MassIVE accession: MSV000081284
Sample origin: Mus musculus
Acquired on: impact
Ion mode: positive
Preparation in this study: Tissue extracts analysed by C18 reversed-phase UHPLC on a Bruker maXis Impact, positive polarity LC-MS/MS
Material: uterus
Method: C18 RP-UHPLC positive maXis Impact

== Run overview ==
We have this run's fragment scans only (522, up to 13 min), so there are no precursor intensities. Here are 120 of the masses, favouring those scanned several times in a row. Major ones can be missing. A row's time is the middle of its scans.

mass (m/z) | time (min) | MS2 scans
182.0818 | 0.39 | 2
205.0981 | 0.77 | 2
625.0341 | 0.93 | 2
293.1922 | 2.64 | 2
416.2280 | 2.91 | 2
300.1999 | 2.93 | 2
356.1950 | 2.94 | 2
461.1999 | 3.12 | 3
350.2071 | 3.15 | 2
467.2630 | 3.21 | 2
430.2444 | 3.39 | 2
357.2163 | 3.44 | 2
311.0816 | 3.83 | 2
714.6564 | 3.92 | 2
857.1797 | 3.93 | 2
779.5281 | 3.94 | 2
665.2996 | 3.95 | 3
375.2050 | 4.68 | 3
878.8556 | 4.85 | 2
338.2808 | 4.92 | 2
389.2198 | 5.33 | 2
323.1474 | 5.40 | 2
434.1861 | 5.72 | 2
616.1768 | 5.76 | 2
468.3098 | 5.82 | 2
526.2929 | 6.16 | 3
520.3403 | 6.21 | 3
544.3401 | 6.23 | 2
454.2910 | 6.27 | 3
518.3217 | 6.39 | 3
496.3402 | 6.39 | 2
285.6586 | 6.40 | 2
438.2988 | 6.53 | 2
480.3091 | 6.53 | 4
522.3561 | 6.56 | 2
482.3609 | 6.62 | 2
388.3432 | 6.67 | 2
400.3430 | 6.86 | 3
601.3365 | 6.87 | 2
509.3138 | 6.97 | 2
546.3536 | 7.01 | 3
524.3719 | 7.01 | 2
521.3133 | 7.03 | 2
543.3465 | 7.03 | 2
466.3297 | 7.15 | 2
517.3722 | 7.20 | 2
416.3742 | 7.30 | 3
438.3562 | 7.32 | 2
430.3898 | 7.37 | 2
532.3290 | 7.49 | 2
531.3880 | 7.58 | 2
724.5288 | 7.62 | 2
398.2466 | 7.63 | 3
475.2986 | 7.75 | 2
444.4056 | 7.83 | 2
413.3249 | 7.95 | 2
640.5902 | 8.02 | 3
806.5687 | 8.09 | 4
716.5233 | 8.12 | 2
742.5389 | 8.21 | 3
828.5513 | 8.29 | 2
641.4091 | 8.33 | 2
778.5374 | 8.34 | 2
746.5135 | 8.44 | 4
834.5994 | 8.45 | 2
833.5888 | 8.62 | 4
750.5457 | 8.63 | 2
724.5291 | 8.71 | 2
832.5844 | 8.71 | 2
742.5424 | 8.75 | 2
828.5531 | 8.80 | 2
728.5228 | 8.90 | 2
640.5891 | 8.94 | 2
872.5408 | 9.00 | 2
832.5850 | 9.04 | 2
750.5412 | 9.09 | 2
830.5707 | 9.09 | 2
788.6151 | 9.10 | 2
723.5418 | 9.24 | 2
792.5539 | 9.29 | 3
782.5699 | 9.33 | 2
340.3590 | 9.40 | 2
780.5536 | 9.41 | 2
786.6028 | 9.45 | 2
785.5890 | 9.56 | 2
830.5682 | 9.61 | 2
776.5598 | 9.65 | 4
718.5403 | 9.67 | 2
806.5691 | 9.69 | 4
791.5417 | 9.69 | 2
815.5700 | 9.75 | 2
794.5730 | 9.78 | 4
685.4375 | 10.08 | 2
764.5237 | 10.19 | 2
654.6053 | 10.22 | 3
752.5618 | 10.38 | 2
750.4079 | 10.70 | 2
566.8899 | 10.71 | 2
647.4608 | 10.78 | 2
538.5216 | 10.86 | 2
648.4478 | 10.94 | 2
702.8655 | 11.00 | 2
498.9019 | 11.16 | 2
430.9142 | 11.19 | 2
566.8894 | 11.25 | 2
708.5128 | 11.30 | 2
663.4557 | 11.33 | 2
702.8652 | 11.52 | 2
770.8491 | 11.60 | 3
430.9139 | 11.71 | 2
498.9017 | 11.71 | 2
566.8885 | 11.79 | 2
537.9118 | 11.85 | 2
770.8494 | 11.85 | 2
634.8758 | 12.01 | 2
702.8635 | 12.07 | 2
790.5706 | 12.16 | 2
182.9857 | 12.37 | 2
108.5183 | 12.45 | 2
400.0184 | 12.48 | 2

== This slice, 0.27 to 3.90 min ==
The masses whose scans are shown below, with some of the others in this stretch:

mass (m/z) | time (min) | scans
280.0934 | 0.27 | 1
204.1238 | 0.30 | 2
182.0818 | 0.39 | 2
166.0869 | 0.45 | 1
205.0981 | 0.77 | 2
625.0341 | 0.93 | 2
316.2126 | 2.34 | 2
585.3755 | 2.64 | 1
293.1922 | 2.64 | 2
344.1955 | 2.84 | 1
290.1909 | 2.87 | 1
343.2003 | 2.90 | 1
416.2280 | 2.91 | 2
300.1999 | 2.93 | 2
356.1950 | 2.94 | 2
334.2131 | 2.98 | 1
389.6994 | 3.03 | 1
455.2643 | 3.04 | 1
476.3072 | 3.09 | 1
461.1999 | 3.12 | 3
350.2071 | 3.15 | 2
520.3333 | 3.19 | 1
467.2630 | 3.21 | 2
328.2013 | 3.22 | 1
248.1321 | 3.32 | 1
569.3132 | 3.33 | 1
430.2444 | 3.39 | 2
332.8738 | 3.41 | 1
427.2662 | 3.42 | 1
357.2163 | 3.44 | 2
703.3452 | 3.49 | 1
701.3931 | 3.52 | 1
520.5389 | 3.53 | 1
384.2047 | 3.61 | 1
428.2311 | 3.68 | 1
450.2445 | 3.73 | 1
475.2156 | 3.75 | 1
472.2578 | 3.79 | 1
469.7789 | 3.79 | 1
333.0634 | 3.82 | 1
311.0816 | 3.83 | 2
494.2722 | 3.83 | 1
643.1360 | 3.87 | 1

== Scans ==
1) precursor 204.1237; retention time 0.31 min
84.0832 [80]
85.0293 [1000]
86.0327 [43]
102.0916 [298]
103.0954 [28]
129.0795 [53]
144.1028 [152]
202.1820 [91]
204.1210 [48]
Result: Tentatively Acetylcarnitine, CC(=O)OC(CC(=O)O)C[N+](C)(C)C or a related isomer (C9H18NO4, [M]+).
Peaks: m/z 144.1028 C7H14NO2+ (C2H4O2 lost); m/z 102.0916 C5H12NO+; m/z 85.0293 C4H5O2+

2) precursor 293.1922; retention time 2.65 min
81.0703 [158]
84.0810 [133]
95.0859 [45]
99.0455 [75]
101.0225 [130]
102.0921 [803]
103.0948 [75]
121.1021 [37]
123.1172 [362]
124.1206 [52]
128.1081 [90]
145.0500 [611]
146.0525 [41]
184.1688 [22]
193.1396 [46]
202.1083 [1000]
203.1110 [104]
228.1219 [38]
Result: By mass alone: 128.1081 C7H14NO+, 123.1172 C9H15+, 84.0810 C5H10N+, 81.0703 C6H9+.

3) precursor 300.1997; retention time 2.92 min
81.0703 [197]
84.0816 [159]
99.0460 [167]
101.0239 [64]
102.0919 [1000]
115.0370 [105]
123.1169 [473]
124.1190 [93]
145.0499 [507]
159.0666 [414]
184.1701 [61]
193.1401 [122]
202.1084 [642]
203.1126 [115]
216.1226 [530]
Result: Likely magnesium adduct ion: MgC12H31NO4Na+.

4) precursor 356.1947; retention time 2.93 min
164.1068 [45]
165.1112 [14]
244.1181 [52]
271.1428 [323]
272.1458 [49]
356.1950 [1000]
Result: Ion C18H27N3NaO3+, likely [M+Na]+ of C18H27N3O3; structure open. This ion alone may not settle the call.
Peaks: m/z 356.1950 precursor; m/z 271.1428 C14H20N2NaO2+ (C4H7NO lost); m/z 244.1181 C12H17N2NaO2+•; m/z 164.1068 C10H14NO+

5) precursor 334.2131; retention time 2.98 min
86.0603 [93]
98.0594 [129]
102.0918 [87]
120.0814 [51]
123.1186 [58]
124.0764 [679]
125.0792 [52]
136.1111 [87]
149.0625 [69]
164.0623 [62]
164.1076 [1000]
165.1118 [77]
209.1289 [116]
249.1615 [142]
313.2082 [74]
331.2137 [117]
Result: Appears at about the same time as scan 4, and the two masses fit one molecule, C18H27N3O3, as [M+Na]+ there and [M+H]+ here. The ion is then C18H28N3O3+.
Peaks: m/z 249.1615 C14H21N2O2+ (C4H7NO lost); m/z 209.1289 C11H17N2O2+; m/z 164.1076 C10H14NO+; m/z 124.0764 C7H10NO+; m/z 120.0814 C8H10N+; m/z 102.0918 C5H12NO+; m/z 86.0603 C4H8NO+
Chance of each structure for C18H27N3O3 [M+H]+: O=C1CCCN1C=CCC(CCN1CCCC1=O)N1CCCC1=O (in silico), p=0.07; O=C1CCCN1C1CC(N2CCCC2=O)CC(N2CCCC2=O)C1 (in silico), p=0.03; not listed, p=0.90

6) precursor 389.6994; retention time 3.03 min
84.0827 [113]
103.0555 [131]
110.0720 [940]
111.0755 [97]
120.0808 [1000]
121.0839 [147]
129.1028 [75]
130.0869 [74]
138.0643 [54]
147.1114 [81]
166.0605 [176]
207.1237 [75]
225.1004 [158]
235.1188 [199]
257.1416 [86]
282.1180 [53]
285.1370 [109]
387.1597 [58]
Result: By mass alone: 120.0808 C8H10N+, 103.0555 C8H7+. Possible markers: 120.0808 (phenylalanine immonium).

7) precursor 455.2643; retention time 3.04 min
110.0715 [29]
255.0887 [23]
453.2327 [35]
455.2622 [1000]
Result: Best ion formula, uncertain: C22H40NaO8+. This scan alone may not settle the call.

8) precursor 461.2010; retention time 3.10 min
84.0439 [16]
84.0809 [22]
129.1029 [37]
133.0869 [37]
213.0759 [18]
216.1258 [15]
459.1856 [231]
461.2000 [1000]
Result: By mass alone: 133.0869 C6H13O3+, 84.0809 C5H10N+, 84.0439 C4H6NO+. Possible markers: 133.0869 (polyethylene glycol unit).

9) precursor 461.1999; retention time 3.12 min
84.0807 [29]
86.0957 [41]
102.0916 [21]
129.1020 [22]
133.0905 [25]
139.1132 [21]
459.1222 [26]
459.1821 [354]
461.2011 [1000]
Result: By mass alone: 139.1132 C9H15O+, 84.0807 C5H10N+.

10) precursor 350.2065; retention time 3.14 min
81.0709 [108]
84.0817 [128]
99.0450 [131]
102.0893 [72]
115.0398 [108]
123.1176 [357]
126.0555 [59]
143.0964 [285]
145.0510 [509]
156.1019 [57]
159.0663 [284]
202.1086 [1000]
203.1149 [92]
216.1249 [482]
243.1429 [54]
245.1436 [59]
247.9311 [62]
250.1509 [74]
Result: Best ion formula, uncertain: C18H28N3O4+. This scan alone may not settle the call.
Peaks: m/z 216.1249 C10H18NO4+; m/z 202.1086 C9H16NO4+; m/z 159.0663 C7H11O4+; m/z 156.1019 C8H14NO2+; m/z 145.0510 C6H9O4+; m/z 126.0555 C6H8NO2+; m/z 123.1176 C9H15+; m/z 115.0398 C5H7O3+; m/z 99.0450 C5H7O2+; m/z 84.0817 C5H10N+; m/z 81.0709 C6H9+
Chance of each structure for C18H27N3O4 [M+H]+: Leu-Ala-Phe, CC(C)CC(N)C(=O)NC(C)C(=O)NC(Cc1ccccc1)C(=O)O, p=0.05; Phe-Ala-Ile, CCC(C)C(NC(=O)C(C)NC(=O)C(N)Cc1ccccc1)C(=O)O, p=0.05; Phe-Ile-Ala, CCC(C)C(NC(=O)C(N)Cc1ccccc1)C(=O)NC(C)C(=O)O, p=0.03; Ala-Phe-Leu, CC(C)CC(NC(=O)C(Cc1ccccc1)NC(=O)C(C)N)C(=O)O, p=0.03; Phe-Leu-Ala, CC(C)CC(NC(=O)C(N)Cc1ccccc1)C(=O)NC(C)C(=O)O, p=0.03; not listed, p=0.81

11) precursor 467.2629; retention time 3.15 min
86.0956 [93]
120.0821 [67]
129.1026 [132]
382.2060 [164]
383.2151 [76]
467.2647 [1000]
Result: Best ion formula, uncertain: C24H36N4NaO4+. This scan alone may not settle the call.

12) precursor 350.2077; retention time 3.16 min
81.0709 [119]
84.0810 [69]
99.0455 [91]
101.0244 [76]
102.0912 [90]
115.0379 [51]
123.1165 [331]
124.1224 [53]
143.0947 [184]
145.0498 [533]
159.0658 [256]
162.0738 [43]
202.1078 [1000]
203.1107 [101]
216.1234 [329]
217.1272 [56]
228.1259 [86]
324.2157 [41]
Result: Ion C18H28N3O4+, likely [M+H]+ of C18H27N3O4; structure open. This scan alone may not settle the call.
Peaks: m/z 216.1234 C10H18NO4+; m/z 202.1078 C9H16NO4+; m/z 159.0658 C7H11O4+; m/z 145.0498 C6H9O4+; m/z 123.1165 C9H15+; m/z 102.0912 C5H12NO+; m/z 101.0244 C4H5O3+; m/z 99.0455 C5H7O2+; m/z 84.0810 C5H10N+; m/z 81.0709 C6H9+
Chance of each structure for C18H27N3O4 [M+H]+: Leu-Ala-Phe, CC(C)CC(N)C(=O)NC(C)C(=O)NC(Cc1ccccc1)C(=O)O, p=0.06; Phe-Ala-Ile, CCC(C)C(NC(=O)C(C)NC(=O)C(N)Cc1ccccc1)C(=O)O, p=0.06; Phe-Ile-Ala, CCC(C)C(NC(=O)C(N)Cc1ccccc1)C(=O)NC(C)C(=O)O, p=0.04; Ala-Phe-Leu, CC(C)CC(NC(=O)C(Cc1ccccc1)NC(=O)C(C)N)C(=O)O, p=0.04; Phe-Leu-Ala, CC(C)CC(NC(=O)C(N)Cc1ccccc1)C(=O)NC(C)C(=O)O, p=0.04; not listed, p=0.76

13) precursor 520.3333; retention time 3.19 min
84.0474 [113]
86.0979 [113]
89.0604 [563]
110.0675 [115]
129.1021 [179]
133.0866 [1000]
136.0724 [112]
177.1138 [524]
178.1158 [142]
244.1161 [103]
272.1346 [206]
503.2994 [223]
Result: The ion is C22H50NO12+. This scan alone may not settle the call.
Peaks: m/z 272.1346 C9H22NO8+; m/z 177.1138 C8H17O4+; m/z 133.0866 C6H13O3+; m/z 89.0604 C4H9O2+

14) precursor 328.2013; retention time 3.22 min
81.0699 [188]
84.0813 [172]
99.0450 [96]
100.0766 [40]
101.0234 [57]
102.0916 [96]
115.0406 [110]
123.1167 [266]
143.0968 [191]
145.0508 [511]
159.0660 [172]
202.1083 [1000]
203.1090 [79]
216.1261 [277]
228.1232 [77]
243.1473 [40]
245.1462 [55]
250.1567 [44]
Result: By mass alone: 123.1167 C9H15+, 101.0234 C4H5O3+, 99.0450 C5H7O2+, 84.0813 C5H10N+, 81.0699 C6H9+. Possible markers: 84.0813 (lysine or pipecolate immonium).

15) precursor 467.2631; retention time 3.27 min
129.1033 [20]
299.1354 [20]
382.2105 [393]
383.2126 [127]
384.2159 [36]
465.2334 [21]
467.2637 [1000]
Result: Best ion formula, uncertain: C24H36N4NaO4+.
Peaks: m/z 467.2637 precursor; m/z 382.2105 C20H29N3NaO3+ (C4H7NO lost); m/z 129.1033 C6H13N2O+
Chance of each structure for C24H36N4O4 [M+Na]+: CCCNC(=O)N(C)CC1Oc2ncc(C3=CCCC3)cc2C(=O)N(C(C)CO)CC1C, p=0.07; CC(C)NC(=O)N1CCC(CC(=O)O)C(CCN2CC3CC(C2)c2cccc(=O)n2C3)C1, p=0.04; not listed, p=0.89

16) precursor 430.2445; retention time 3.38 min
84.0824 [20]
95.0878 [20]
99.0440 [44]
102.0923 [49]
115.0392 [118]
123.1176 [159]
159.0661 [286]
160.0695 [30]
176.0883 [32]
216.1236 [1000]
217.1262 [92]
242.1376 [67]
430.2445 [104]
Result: [M+H]+ of C21H35NO8, probably COC(=O)CCC(=O)OCCN1C(C)(C)CC(OC(=O)CCC(=O)OC)CC1(C)C. Likely class: Carboxylic acids and derivatives.
Peaks: m/z 430.2445 precursor; m/z 216.1236 C10H18NO4+; m/z 159.0661 C7H11O4+; m/z 123.1176 C9H15+; m/z 115.0392 C5H7O3+; m/z 102.0923 C5H12NO+; m/z 99.0440 C5H7O2+
Chance of each structure for C21H35NO8 [M+H]+: COC(=O)CCC(=O)OCCN1C(C)(C)CC(OC(=O)CCC(=O)OC)CC1(C)C, p=0.78; not listed, p=0.22

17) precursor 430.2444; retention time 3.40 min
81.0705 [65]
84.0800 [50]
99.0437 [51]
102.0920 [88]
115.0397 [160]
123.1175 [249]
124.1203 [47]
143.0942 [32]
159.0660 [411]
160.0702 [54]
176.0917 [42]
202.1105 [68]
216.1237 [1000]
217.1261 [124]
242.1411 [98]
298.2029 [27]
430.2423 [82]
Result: [M+H]+ of C21H35NO8, probably COC(=O)CCC(=O)OCCN1C(C)(C)CC(OC(=O)CCC(=O)OC)CC1(C)C. Likely class: Carboxylic acids and derivatives.
Peaks: m/z 430.2423 precursor; m/z 242.1411 C12H20NO4+; m/z 216.1237 C10H18NO4+; m/z 176.0917 C7H14NO4+; m/z 159.0660 C7H11O4+; m/z 123.1175 C9H15+; m/z 115.0397 C5H7O3+; m/z 102.0920 C5H12NO+; m/z 99.0437 C5H7O2+; m/z 81.0705 C6H9+
Chance of each structure for C21H35NO8 [M+H]+: COC(=O)CCC(=O)OCCN1C(C)(C)CC(OC(=O)CCC(=O)OC)CC1(C)C, p=0.78; not listed, p=0.22

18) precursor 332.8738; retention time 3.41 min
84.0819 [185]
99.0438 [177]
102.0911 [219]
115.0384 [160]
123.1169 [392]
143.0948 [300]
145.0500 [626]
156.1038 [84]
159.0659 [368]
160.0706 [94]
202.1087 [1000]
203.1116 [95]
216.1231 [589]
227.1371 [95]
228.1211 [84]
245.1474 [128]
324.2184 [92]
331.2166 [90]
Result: By mass alone: 123.1169 C9H15+, 84.0819 C5H10N+. Possible markers: 84.0819 (lysine or pipecolate immonium).

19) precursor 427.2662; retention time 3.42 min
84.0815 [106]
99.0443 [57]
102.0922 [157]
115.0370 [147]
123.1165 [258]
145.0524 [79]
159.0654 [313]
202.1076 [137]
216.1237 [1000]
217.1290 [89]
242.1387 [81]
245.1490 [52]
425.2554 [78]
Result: By mass alone: 123.1165 C9H15+, 102.0922 C5H12NO+, 84.0815 C5H10N+.

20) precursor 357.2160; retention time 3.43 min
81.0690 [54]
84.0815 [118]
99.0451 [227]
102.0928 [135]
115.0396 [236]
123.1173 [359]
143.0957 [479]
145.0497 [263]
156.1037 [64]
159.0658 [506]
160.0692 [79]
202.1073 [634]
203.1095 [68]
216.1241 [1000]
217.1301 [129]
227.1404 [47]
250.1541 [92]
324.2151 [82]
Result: Likely magnesium adduct ion: MgC17H34N2O2Cl+.

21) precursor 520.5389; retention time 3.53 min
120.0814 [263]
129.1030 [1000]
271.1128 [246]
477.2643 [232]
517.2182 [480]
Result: By mass alone: 129.1030 C6H13N2O+, 120.0814 C8H10N+. Possible markers: 120.0814 (phenylalanine immonium).

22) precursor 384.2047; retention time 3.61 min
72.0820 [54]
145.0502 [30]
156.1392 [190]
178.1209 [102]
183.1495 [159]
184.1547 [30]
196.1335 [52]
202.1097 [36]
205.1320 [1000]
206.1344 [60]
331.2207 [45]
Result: By mass alone: 156.1392 C9H18NO+, 72.0820 C4H10N+.

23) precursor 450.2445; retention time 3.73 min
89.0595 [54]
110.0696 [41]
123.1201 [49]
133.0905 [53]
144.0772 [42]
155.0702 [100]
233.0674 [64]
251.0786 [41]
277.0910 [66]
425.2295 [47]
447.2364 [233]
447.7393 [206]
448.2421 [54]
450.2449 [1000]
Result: By mass alone: 144.0772 C5H10N3O2+, 89.0595 C4H9O2+. Possible markers: 89.0595 (polyethylene glycol unit).

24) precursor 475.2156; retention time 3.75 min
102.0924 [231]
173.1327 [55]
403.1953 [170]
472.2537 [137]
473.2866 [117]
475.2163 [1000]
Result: By mass alone: 173.1327 C13H17+, 102.0924 C5H12NO+.

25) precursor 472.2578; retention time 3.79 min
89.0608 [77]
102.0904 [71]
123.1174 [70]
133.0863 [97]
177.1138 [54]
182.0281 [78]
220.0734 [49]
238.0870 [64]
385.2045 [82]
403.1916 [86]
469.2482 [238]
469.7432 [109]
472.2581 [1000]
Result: By mass alone: 123.1174 C9H15+, 89.0608 C4H9O2+. Possible markers: 89.0608 (polyethylene glycol unit).

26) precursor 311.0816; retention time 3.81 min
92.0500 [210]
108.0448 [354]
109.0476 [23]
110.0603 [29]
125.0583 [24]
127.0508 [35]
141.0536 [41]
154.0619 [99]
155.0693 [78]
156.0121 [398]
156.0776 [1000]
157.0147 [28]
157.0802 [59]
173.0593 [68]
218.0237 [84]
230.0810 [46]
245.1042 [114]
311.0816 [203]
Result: [M+H]+ of C12H14N4O4S, probably Sulfadimethoxine, COc1cc(NS(=O)(=O)c2ccc(N)cc2)nc(OC)n1. Likely class: Benzene and substituted derivatives.
Peaks: m/z 311.0816 precursor; m/z 245.1042 C12H13N4O2+ (H2O2S lost); m/z 218.0237 C6H8N3O4S+ (C6H7N lost); m/z 156.0776 C6H10N3O2+; m/z 156.0121 C6H6NO2S+; m/z 154.0619 C6H8N3O2+; m/z 108.0448 C6H6NO+; m/z 92.0500 C6H6N+
Chance of each structure for C12H14N4O4S [M+H]+: Sulfadimethoxine, COc1cc(NS(=O)(=O)c2ccc(N)cc2)nc(OC)n1, p=0.79; sulphamoprine, COc1cc(OC)nc(NS(=O)(=O)c2ccc(N)cc2)n1, p=0.09; Sulfadoxine, COc1ncnc(NS(=O)(=O)c2ccc(N)cc2)c1OC, p=0.05; not listed, p=0.07

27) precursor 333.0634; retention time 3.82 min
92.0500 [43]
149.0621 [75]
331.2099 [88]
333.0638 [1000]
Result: Elutes with scan 26, and the two masses fit one molecule, C12H14N4O4S, as [M+H]+ there and [M+Na]+ here. The ion is then C12H14N4NaO4S+.
Peaks: m/z 333.0638 precursor; m/z 92.0500 C6H6N+

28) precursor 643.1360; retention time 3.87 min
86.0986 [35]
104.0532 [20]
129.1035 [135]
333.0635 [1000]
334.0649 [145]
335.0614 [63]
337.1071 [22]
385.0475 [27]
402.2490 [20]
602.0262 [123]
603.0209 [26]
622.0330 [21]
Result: Appears at about the same time as scan 26, and the two masses fit one molecule, C12H14N4O4S, as [M+H]+ there and [2M+Na]+ here. So this ion is probably C24H28N8NaO8S2+.
Peaks: m/z 129.1035 C6H13N2O+

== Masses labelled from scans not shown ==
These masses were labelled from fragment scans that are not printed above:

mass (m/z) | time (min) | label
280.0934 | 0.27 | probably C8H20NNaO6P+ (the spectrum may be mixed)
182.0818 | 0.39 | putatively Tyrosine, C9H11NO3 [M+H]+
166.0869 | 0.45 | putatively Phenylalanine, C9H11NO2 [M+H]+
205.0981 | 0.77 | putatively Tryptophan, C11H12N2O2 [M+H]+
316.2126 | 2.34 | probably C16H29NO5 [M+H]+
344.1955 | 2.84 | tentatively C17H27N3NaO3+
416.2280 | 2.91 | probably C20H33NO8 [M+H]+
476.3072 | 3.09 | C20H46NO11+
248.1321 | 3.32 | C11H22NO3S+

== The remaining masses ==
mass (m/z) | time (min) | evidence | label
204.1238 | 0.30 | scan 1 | tentatively Acetylcarnitine or an isomer, C9H18NO4 [M]+
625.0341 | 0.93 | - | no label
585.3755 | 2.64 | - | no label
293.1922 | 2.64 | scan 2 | no label
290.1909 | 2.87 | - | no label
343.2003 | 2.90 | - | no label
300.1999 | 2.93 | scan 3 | probably a magnesium adduct ion
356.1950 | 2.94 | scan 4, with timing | probably [M+Na]+ of the molecule that gives 334.2131 (C18H27N3O3)
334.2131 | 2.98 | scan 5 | probably C18H27N3O3 [M+H]+
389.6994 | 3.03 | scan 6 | no label
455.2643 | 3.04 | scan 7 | tentatively C22H40NaO8+
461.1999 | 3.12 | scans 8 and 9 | no label
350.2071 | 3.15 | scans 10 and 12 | probably C18H27N3O4 [M+H]+
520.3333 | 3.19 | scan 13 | probably C22H50NO12+
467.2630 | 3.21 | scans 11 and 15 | tentatively C24H36N4NaO4+
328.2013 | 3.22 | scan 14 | no label
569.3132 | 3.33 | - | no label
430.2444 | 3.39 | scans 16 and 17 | likely COC(=O)CCC(=O)OCCN1C(C)(C)CC(OC(=O)CCC(=O)OC)CC1(C)C, C21H35NO8 [M+H]+, usually a lab contaminant
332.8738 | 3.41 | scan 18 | no label
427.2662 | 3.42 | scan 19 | no label
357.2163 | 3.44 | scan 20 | probably a magnesium adduct ion
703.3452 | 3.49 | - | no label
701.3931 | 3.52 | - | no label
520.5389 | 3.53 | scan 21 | no label
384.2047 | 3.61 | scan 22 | no label
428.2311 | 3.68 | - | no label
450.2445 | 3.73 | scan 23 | no label
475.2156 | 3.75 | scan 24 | no label
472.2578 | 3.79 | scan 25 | no label
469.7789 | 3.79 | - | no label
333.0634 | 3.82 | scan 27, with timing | probably [M+Na]+ of the molecule that gives 311.0816 (likely Sulfadimethoxine), often an added standard
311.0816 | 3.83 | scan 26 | likely Sulfadimethoxine, C12H14N4O4S [M+H]+, often an added standard
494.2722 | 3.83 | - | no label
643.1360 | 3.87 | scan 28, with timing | probably [2M+Na]+ of the molecule that gives 311.0816 (likely Sulfadimethoxine), often an added standard

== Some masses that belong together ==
- At 2.98 min, 2 masses probably come from one molecule, C18H27N3O3: 334.2131 [M+H]+ and 356.1950 [M+Na]+.
- At 3.83 min, 3 masses probably come from one molecule, likely Sulfadimethoxine (C12H14N4O4S), often an added standard: 311.0816 [M+H]+, 333.0634 [M+Na]+ and 643.1360 [2M+Na]+.